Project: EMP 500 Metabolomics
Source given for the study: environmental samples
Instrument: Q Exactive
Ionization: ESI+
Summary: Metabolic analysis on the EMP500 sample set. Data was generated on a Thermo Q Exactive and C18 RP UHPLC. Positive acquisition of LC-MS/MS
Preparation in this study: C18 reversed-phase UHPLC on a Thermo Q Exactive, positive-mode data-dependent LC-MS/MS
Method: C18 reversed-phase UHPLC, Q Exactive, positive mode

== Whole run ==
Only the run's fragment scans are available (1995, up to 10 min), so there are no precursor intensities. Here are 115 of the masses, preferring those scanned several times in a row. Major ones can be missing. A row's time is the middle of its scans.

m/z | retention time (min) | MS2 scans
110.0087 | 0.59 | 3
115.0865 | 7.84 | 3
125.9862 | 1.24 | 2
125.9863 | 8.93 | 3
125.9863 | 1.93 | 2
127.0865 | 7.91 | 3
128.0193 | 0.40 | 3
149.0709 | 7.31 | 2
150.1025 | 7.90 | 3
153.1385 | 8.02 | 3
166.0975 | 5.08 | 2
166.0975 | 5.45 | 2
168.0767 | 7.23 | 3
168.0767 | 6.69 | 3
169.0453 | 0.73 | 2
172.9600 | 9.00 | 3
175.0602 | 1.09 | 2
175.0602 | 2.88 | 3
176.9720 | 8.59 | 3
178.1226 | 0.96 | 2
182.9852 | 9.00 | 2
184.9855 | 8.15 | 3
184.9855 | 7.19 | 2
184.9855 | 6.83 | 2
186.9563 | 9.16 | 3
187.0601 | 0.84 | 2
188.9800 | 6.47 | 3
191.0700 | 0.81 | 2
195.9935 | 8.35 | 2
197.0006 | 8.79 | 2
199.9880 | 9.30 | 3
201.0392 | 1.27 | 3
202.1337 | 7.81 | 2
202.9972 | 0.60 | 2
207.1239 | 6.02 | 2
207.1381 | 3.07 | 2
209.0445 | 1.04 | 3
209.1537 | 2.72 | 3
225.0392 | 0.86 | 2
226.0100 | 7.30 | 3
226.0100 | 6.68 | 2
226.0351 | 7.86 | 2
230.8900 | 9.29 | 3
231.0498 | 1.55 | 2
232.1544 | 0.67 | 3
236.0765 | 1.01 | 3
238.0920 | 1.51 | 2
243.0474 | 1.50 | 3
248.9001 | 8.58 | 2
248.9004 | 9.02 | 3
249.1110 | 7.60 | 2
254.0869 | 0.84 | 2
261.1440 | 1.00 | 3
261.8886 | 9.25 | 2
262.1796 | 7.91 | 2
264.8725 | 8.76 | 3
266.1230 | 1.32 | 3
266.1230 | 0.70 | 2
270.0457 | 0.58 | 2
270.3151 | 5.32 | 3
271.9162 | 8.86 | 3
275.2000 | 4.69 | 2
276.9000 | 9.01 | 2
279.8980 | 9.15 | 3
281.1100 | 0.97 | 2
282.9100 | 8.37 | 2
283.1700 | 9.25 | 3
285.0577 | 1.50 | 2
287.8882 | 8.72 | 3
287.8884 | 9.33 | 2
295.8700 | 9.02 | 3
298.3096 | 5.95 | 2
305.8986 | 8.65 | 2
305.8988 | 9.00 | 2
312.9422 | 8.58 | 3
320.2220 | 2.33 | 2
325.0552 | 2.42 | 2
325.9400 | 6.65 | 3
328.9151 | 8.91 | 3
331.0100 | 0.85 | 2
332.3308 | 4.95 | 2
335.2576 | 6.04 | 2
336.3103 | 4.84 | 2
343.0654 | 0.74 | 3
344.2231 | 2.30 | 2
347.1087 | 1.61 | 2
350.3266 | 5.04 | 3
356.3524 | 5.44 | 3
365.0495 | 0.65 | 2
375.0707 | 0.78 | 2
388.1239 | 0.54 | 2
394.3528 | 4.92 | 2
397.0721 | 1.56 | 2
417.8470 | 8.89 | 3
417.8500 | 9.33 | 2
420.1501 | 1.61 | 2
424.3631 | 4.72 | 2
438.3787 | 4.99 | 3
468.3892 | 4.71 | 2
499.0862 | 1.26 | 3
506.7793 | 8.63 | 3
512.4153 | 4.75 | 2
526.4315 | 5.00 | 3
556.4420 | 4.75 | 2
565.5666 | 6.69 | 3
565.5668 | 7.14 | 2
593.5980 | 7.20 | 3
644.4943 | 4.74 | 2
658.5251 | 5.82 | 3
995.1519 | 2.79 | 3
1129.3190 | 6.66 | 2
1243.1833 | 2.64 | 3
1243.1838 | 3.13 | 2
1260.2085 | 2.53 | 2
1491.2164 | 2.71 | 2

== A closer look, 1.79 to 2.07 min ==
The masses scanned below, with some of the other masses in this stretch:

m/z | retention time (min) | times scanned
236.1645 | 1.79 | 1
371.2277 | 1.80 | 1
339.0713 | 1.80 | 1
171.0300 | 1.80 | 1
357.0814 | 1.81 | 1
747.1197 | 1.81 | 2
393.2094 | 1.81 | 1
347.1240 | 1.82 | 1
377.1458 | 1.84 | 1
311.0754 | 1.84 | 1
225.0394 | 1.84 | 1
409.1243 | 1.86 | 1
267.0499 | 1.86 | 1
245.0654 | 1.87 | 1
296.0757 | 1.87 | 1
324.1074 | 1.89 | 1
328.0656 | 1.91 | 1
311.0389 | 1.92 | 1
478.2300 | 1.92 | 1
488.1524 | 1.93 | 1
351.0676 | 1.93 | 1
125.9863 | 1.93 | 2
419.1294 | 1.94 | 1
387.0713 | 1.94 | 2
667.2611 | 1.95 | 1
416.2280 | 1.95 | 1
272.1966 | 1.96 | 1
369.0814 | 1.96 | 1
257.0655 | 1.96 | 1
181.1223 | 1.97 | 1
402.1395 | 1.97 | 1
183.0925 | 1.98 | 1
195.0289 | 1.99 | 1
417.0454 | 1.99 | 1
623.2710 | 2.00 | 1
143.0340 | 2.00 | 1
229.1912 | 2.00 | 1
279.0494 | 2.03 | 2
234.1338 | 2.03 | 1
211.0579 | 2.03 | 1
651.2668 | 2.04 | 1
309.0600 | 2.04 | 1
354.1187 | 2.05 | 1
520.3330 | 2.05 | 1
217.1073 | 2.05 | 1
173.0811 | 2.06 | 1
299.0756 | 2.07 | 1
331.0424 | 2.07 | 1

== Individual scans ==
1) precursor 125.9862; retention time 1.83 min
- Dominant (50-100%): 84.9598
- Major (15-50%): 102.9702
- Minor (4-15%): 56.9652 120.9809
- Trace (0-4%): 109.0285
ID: Reads as calcium adduct ion (CaC3H4NO2+).

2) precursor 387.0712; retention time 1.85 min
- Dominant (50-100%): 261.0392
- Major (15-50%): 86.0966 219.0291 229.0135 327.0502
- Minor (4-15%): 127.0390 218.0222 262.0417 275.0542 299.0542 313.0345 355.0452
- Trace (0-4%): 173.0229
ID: Candidate ion formulas, none certain: C11H21N2O9P2+, score 0.21. Neutral losses: CH4O to 355.0452, C2H4O2 to 327.0502. Low-mass fragments fit 86.0966 C5H12N+.

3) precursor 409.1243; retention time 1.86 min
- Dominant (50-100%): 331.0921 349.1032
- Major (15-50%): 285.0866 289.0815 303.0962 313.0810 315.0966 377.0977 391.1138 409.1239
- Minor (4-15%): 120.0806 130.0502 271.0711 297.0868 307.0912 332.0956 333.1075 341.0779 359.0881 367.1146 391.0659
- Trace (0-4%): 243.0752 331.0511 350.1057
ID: Candidate ion formulas, none certain: C18H21N2O9+, score 0.80. If right, neutral C18H20N2O9, [M+H]+. Under C18H21N2O9+: assigned product ions: 391.1138 C18H19N2O8+, 377.0977 C17H17N2O8+, 367.1146 C16H19N2O8+, 359.0881 C17H15N2O7+, 349.1032 C16H17N2O7+, 341.0779 C17H13N2O6+, 333.1075 C16H17N2O6+, 331.0921 C16H15N2O6+, 315.0966 C16H15N2O5+, 313.0810 C16H13N2O5+, 307.0912 C14H15N2O6+, 303.0962 C15H15N2O5+, 297.0868 C16H13N2O4+, 289.0815 C14H13N2O5+, 285.0866 C15H13N2O4+, 271.0711 C14H11N2O4+, 130.0502 C5H8NO3+, 120.0806 C8H10N+. Neutral losses: H2O to 391.1138, CH4O to 377.0977, C2H2O to 367.1146, C2H4O2 to 349.1032.

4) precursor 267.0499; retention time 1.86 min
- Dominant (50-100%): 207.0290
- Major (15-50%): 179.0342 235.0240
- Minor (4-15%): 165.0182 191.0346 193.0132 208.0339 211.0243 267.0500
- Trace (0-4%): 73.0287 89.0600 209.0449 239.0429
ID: Ion formula C12H11O7+; adduct and structure open.
Annotated peaks:
165.0182: C8H5O4+ loss of C4H6O3
179.0342: C9H7O4+ loss of C3H4O3
191.0346: C10H7O4+ loss of C2H4O3
193.0132: C9H5O5+ loss of C3H6O2
207.0290: C10H7O5+ loss of C2H4O2
211.0243: C9H7O6+ loss of C3H4O
235.0240: C11H7O6+ loss of CH4O
267.0500: C12H11O7+ precursor

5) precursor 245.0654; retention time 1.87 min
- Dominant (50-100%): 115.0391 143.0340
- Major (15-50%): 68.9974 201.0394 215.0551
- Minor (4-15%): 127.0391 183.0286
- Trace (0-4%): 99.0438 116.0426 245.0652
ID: Likely formula C10H12O7 ([M+H]+, ion C10H13O7+).
Annotated peaks:
68.9974: C3HO2+ loss of C7H12O5
115.0391: C5H7O3+ loss of C5H6O4
127.0391: C6H7O3+ loss of C4H6O4
143.0340: C6H7O4+ loss of C4H6O3
183.0286: C8H7O5+ loss of C2H6O2
201.0394: C8H9O6+ loss of C2H4O
215.0551: C9H11O6+ loss of CH2O
245.0652: C10H13O7+ precursor

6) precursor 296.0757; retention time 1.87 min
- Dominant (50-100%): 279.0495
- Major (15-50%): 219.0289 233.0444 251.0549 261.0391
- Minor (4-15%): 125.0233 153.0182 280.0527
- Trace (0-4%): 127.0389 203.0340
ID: Likely formula C13H10O7 ([M+NH4]+, ion C13H14NO7+).
Annotated peaks:
125.0233: C6H5O3+ loss of C7H9NO4
153.0182: C7H5O4+ loss of C6H9NO3
219.0289: C11H7O5+ loss of C2H7NO2
233.0444: C12H9O5+ loss of CH5NO2
251.0549: C12H11O6+ loss of CH3NO
261.0391: C13H9O6+ loss of H2O + NH3
279.0495: C13H11O7+ loss of NH3

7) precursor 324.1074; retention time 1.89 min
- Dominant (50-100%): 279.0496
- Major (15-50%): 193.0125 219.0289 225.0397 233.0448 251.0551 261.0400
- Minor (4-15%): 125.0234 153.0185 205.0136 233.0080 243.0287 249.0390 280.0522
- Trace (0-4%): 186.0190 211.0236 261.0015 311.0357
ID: Ion formula C15H18NO7+; adduct and structure open.
Annotated peaks:
125.0234: C6H5O3+ loss of C9H13NO4
153.0185: C7H5O4+ loss of C8H13NO3
193.0125: C9H5O5+ loss of C6H13NO2
219.0289: C11H7O5+ loss of C4H11NO2
225.0397: C10H9O6+ loss of C5H9NO
233.0448: C12H9O5+ loss of C3H9NO2
243.0287: C13H7O5+
249.0390: C12H9O6+ loss of C3H9NO
251.0551: C12H11O6+ loss of C3H7NO
261.0400: C13H9O6+
279.0496: C13H11O7+ loss of C2H7N

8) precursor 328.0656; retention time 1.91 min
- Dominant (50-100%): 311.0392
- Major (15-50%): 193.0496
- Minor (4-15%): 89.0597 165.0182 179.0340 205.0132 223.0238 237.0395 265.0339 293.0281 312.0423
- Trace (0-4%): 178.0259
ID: Likely formula C13H10O9 ([M+NH4]+, ion C13H14NO9+).
Annotated peaks:
89.0597: C4H9O2+
165.0182: C8H5O4+ loss of C5H9NO5
179.0340: C9H7O4+ loss of C4H7NO5
193.0496: C10H9O4+ loss of C3H5NO5
223.0238: C10H7O6+ loss of C3H7NO3
237.0395: C11H9O6+ loss of C2H5NO3
265.0339: C12H9O7+ loss of CH5NO2
293.0281: C13H9O8+ loss of H2O + NH3
311.0392: C13H11O9+ loss of NH3

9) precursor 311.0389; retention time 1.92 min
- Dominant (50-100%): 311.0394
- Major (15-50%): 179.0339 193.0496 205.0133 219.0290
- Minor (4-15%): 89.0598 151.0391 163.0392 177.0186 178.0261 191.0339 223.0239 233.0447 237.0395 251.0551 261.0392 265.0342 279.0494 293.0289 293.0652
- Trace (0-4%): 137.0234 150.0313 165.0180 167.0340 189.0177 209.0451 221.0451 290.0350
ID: Ion formula C13H11O9+; adduct and structure open.
Annotated peaks:
137.0234: C7H5O3+ loss of C6H6O6
151.0391: C8H7O3+ loss of C5H4O6
163.0392: C9H7O3+ loss of C4H4O6
165.0180: C8H5O4+ loss of C5H6O5
167.0340: C8H7O4+ loss of C5H4O5
177.0186: C9H5O4+ loss of C4H6O5
178.0261: C9H6O4+•
179.0339: C9H7O4+ loss of C4H4O5
191.0339: C10H7O4+ loss of C3H4O5
193.0496: C10H9O4+ loss of C3H2O5
209.0451: C10H9O5+ loss of C3H2O4
219.0290: C11H7O5+ loss of C2H4O4
221.0451: C11H9O5+ loss of C2H2O4
223.0239: C10H7O6+ loss of C3H4O3
233.0447: C12H9O5+ loss of CH2O4
237.0395: C11H9O6+ loss of C2H2O3
265.0342: C12H9O7+ loss of CH2O2
293.0289: C13H9O8+ loss of H2O
311.0394: C13H11O9+ precursor

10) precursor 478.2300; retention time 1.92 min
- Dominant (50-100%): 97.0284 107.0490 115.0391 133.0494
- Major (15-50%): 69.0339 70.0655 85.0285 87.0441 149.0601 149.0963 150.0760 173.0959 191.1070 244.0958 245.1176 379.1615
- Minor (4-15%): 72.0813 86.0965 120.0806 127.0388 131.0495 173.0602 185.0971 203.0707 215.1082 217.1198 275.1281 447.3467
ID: Ion formula C21H36NO11+; adduct and structure open. Likely class: Fatty Acyls.
Annotated peaks:
69.0339: C4H5O+
85.0285: C4H5O2+
87.0441: C4H7O2+
97.0284: C5H5O2+
107.0490: C7H7O+
115.0391: C5H7O3+
127.0388: C6H7O3+
131.0495: C9H7O+
133.0494: C5H9O4+
149.0601: C9H9O2+
149.0963: C10H13O+
150.0760: C5H12NO4+
173.0602: C11H9O2+
173.0959: C12H13O+
185.0971: C13H13O+
191.1070: C12H15O2+
203.0707: C12H11O3+
244.0958: C14H14NO3+
245.1176: C15H17O3+
379.1615: C16H27O10+ loss of C5H9NO

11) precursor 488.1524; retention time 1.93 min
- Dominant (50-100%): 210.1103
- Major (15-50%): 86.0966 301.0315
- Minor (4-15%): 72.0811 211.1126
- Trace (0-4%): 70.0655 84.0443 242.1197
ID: Low-mass fragments fit 86.0966 C5H12N+, 72.0811 C4H10N+.

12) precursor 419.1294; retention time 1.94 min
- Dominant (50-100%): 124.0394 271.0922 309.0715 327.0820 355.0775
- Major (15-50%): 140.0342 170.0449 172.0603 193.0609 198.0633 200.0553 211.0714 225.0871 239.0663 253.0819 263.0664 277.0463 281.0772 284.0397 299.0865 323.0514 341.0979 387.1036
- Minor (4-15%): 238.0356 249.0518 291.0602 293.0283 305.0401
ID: Candidate ion formulas, none certain: C16H23N2O11+, score 0.58. If right, neutral C16H22N2O11, [M+H]+. Under C16H23N2O11+: fragments: 387.1036 C15H19N2O10+, 355.0775 C14H15N2O9+, 341.0979 C14H17N2O8+, 327.0820 C13H15N2O8+, 323.0514 C13H11N2O8+, 309.0715 C13H13N2O7+, 305.0401 C13H9N2O7+, 299.0865 C12H15N2O7+, 293.0283 C13H9O8+, 291.0602 C13H11N2O6+, 284.0397 C11H10NO8+, 281.0772 C12H13N2O6+, 271.0922 C11H15N2O6+, 253.0819 C11H13N2O5+, 239.0663 C10H11N2O5+, 238.0356 C10H8NO6+, 225.0871 C10H13N2O4+, 211.0714 C9H11N2O4+, 200.0553 C8H10NO5+, 193.0609 C9H9N2O3+, 172.0603 C7H10NO4+, 170.0449 C7H8NO4+, 140.0342 C6H6NO3+, 124.0394 C6H6NO2+. Neutral losses: CH4O to 387.1036, C6H12O6 to 239.0663.

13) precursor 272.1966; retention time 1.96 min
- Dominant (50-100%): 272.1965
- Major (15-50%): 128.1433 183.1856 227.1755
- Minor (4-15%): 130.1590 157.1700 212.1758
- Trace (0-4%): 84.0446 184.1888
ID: Ion formula probably C13H26N3O3+.
Annotated peaks:
84.0446: C4H6NO+ loss of C9H20N2O2
128.1433: C8H18N+ loss of C5H8N2O3
130.1590: C8H20N+ loss of C5H6N2O3
157.1700: C9H21N2+ loss of C4H5NO3
183.1856: C11H23N2+ loss of C2H3NO3
212.1758: C11H22N3O+ loss of C2H4O2
227.1755: C12H23N2O2+ loss of CH3NO
272.1965: C13H26N3O3+ precursor

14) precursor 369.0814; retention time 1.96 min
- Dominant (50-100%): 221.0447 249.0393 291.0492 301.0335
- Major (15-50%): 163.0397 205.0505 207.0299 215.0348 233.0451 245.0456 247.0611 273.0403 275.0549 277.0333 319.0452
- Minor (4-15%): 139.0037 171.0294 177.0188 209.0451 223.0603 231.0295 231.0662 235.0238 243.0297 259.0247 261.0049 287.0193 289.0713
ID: Likely formula C16H16O10 ([M+H]+, ion C16H17O10+).
Annotated peaks:
163.0397: C9H7O3+
171.0294: C7H7O5+ loss of C9H10O5
177.0188: C9H5O4+ loss of C7H12O6
205.0505: C11H9O4+ loss of C5H8O6
207.0299: C10H7O5+ loss of C6H10O5
209.0451: C10H9O5+ loss of C6H8O5
215.0348: C12H7O4+ loss of C4H10O6
221.0447: C11H9O5+ loss of C5H8O5
223.0603: C11H11O5+ loss of C5H6O5
231.0295: C12H7O5+ loss of C4H10O5
231.0662: C13H11O4+ loss of C3H6O6
233.0451: C12H9O5+ loss of C4H8O5
235.0238: C11H7O6+ loss of C5H10O4
243.0297: C13H7O5+
245.0456: C13H9O5+ loss of C3H8O5
247.0611: C13H11O5+ loss of C3H6O5
249.0393: C12H9O6+ loss of C4H8O4
259.0247: C13H7O6+
273.0403: C14H9O6+
275.0549: C14H11O6+ loss of C2H6O4
277.0333: C13H9O7+ loss of C3H8O3
289.0713: C15H13O6+ loss of CH4O4
291.0492: C14H11O7+ loss of C2H6O3
301.0335: C15H9O7+
319.0452: C15H11O8+

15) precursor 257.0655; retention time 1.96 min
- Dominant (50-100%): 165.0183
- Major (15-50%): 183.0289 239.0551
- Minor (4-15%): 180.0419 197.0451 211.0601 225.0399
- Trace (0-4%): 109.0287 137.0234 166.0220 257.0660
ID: Likely formula C11H12O7 ([M+H]+, ion C11H13O7+).
Annotated peaks:
165.0183: C8H5O4+ loss of C3H8O3
183.0289: C8H7O5+ loss of C3H6O2
197.0451: C9H9O5+ loss of C2H4O2
211.0601: C10H11O5+ loss of CH2O2
225.0399: C10H9O6+ loss of CH4O
239.0551: C11H11O6+ loss of H2O
257.0660: C11H13O7+ precursor

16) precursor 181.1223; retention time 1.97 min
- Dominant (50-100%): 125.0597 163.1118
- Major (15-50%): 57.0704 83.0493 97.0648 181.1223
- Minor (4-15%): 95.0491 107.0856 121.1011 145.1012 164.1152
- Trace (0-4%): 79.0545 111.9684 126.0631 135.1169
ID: Ion formula C11H17O2+; adduct and structure open.
Annotated peaks:
57.0704: C4H9+ loss of C7H8O2
83.0493: C5H7O+ loss of C6H10O
95.0491: C6H7O+ loss of C5H10O
97.0648: C6H9O+ loss of C5H8O
107.0856: C8H11+ loss of C3H6O2
121.1011: C9H13+ loss of C2H4O2
125.0597: C7H9O2+ loss of C4H8
145.1012: C11H13+ loss of 2 H2O
163.1118: C11H15O+ loss of H2O
181.1223: C11H17O2+ precursor

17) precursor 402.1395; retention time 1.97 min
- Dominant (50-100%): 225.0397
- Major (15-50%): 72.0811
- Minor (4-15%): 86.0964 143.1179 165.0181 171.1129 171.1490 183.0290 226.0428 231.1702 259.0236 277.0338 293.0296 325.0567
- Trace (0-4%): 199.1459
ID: Low-mass fragments fit 86.0964 C5H12N+, 72.0811 C4H10N+.

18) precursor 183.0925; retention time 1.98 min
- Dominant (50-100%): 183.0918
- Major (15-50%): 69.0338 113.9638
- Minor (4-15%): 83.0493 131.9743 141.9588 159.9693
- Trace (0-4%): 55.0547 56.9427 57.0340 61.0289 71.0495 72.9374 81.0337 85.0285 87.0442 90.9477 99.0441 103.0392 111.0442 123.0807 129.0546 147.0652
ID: Reads as inorganic or metal-containing ion. A better scan would help confirm this.

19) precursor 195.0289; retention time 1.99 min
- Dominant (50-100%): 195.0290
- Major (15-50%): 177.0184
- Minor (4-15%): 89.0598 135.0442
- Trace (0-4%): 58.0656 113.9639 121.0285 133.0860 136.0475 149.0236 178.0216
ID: Likely formula C9H6O5 ([M+H]+, ion C9H7O5+).
Chance of each structure for C9H6O5 [M+H]+:
6-hydroxy-1,4-benzodioxine-2-carboxylic acid, O=C(O)C1=COc2cc(O)ccc2O1: 0.10
6-hydroxy-1,4-benzodioxine-3-carboxylic acid, O=C(O)C1=COc2ccc(O)cc2O1: 0.07
other: 0.83
Annotated peaks:
121.0285: C7H5O2+ loss of C2H2O3
149.0236: C8H5O3+ loss of CH2O2
177.0184: C9H5O4+ loss of H2O
195.0290: C9H7O5+ precursor

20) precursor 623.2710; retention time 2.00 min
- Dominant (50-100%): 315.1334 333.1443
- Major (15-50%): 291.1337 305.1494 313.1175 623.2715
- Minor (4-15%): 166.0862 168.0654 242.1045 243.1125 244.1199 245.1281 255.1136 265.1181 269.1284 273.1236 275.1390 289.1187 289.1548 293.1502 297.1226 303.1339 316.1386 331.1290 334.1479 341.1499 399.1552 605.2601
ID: Likely formula C32H38N4O9 ([M+H]+, ion C32H39N4O9+).
Annotated peaks:
166.0862: C9H12NO2+
168.0654: C8H10NO3+
242.1045: C14H14N2O2+•
243.1125: C14H15N2O2+
245.1281: C14H17N2O2+
255.1136: C15H15N2O2+
265.1181: C13H17N2O4+
269.1284: C16H17N2O2+
273.1236: C15H17N2O3+
275.1390: C15H19N2O3+
289.1187: C15H17N2O4+
289.1548: C16H21N2O3+
291.1337: C15H19N2O4+
293.1502: C15H21N2O4+
297.1226: C17H17N2O3+
303.1339: C16H19N2O4+
305.1494: C16H21N2O4+
313.1175: C17H17N2O4+
315.1334: C17H19N2O4+
331.1290: C17H19N2O5+
333.1443: C17H21N2O5+
341.1499: C19H21N2O4+
399.1552: C21H23N2O6+
605.2601: C32H37N4O8+ loss of H2O
623.2715: C32H39N4O9+ precursor

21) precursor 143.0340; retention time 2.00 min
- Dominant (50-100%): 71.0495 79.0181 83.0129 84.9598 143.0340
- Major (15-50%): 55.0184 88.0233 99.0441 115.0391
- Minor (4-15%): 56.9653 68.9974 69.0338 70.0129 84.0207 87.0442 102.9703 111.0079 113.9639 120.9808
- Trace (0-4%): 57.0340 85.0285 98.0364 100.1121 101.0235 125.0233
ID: Ion formula C6H7O4+; adduct and structure open.
Annotated peaks:
55.0184: C3H3O+ loss of C3H4O3
68.9974: C3HO2+ loss of C3H6O2
69.0338: C4H5O+ loss of C2H2O3
71.0495: C4H7O+ loss of C2O3
79.0181: C5H3O+ loss of CH2O2 + H2O
83.0129: C4H3O2+ loss of C2H4O2
87.0442: C4H7O2+ loss of C2O2
99.0441: C5H7O2+ loss of CO2
111.0079: C5H3O3+ loss of CH4O
115.0391: C5H7O3+ loss of CO
143.0340: C6H7O4+ precursor

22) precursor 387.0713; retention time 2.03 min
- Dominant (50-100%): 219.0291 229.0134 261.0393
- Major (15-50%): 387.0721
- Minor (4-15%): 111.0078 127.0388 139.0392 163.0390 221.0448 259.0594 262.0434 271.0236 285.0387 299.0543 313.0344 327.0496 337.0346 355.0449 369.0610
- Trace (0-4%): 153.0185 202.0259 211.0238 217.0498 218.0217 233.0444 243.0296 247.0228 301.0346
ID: Likely formula C19H14O9 ([M+H]+, ion C19H15O9+).
Annotated peaks:
111.0078: C5H3O3+
127.0388: C6H7O3+
139.0392: C7H7O3+
163.0390: C9H7O3+
219.0291: C11H7O5+ loss of C8H8O4
221.0448: C11H9O5+ loss of C8H6O4
259.0594: C14H11O5+ loss of C5H4O4
261.0393: C13H9O6+ loss of C6H6O3
285.0387: C15H9O6+ loss of C4H6O3
299.0543: C16H11O6+ loss of C3H4O3
313.0344: C16H9O7+ loss of C3H6O2
327.0496: C17H11O7+ loss of C2H4O2
355.0449: C18H11O8+ loss of CH4O
369.0610: C19H13O8+ loss of H2O
387.0721: C19H15O9+ precursor

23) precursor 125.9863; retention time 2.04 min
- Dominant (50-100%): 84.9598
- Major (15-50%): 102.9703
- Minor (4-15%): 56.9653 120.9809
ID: Reads as calcium adduct ion (CaC3H4NO2+).

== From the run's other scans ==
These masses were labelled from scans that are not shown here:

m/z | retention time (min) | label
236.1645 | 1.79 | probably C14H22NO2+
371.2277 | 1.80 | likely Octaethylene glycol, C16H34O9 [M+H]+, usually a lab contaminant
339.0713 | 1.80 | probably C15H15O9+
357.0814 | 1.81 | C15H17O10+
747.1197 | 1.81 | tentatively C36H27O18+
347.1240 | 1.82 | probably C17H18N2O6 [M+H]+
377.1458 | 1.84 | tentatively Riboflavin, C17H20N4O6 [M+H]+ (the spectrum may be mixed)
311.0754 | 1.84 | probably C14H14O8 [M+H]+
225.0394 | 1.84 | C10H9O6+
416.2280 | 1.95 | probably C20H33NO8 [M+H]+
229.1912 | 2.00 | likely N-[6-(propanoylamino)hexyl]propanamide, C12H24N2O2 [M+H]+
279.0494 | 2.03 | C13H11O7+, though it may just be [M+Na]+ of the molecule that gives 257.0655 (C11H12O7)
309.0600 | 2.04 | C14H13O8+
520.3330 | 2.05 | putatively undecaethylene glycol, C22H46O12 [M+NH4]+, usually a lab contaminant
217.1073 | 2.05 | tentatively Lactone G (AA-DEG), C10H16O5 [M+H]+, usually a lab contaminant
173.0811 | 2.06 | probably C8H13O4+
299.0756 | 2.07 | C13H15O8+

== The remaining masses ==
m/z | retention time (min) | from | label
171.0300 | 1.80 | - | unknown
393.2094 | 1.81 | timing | probably [M+Na]+ of the molecule that gives 371.2277 (likely Octaethylene glycol), usually a lab contaminant
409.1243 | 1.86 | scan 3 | unknown
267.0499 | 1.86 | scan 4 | C12H11O7+
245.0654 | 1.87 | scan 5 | probably C10H12O7 [M+H]+
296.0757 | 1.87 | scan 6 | probably C13H10O7 [M+NH4]+
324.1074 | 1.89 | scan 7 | C15H18NO7+
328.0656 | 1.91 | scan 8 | probably C13H10O9 [M+NH4]+
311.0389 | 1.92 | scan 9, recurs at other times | C13H11O9+ (perhaps background, or a peak's tail)
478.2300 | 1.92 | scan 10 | C21H36NO11+
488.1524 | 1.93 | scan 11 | unknown
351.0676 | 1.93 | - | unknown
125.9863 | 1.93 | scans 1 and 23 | probably a calcium adduct ion
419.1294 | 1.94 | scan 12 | unknown
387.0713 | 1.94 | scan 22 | probably C19H14O9 [M+H]+
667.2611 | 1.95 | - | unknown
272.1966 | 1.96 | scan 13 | tentatively C13H26N3O3+
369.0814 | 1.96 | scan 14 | probably C16H16O10 [M+H]+
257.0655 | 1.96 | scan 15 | probably C11H12O7 [M+H]+
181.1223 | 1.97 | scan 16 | C11H17O2+
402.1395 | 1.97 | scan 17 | unknown
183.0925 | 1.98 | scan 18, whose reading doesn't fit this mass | unknown
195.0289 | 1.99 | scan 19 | probably C9H6O5 [M+H]+
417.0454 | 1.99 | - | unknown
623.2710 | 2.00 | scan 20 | probably C32H38N4O9 [M+H]+
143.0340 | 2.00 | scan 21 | C6H7O4+
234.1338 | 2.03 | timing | probably [M+NH4]+ of the molecule that gives 217.1073 (tentatively Lactone G (AA-DEG)), usually a lab contaminant
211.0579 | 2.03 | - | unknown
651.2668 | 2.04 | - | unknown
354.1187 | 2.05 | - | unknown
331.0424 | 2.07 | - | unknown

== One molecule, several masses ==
- At 1.80 min, 2 masses probably come from one molecule, likely Octaethylene glycol (C16H34O9), usually a lab contaminant: 371.2277 [M+H]+ and 393.2094 [M+Na]+.
- At 2.05 min, 2 masses probably come from one molecule, tentatively Lactone G (AA-DEG) (C10H16O5), usually a lab contaminant: 217.1073 [M+H]+ and 234.1338 [M+NH4]+.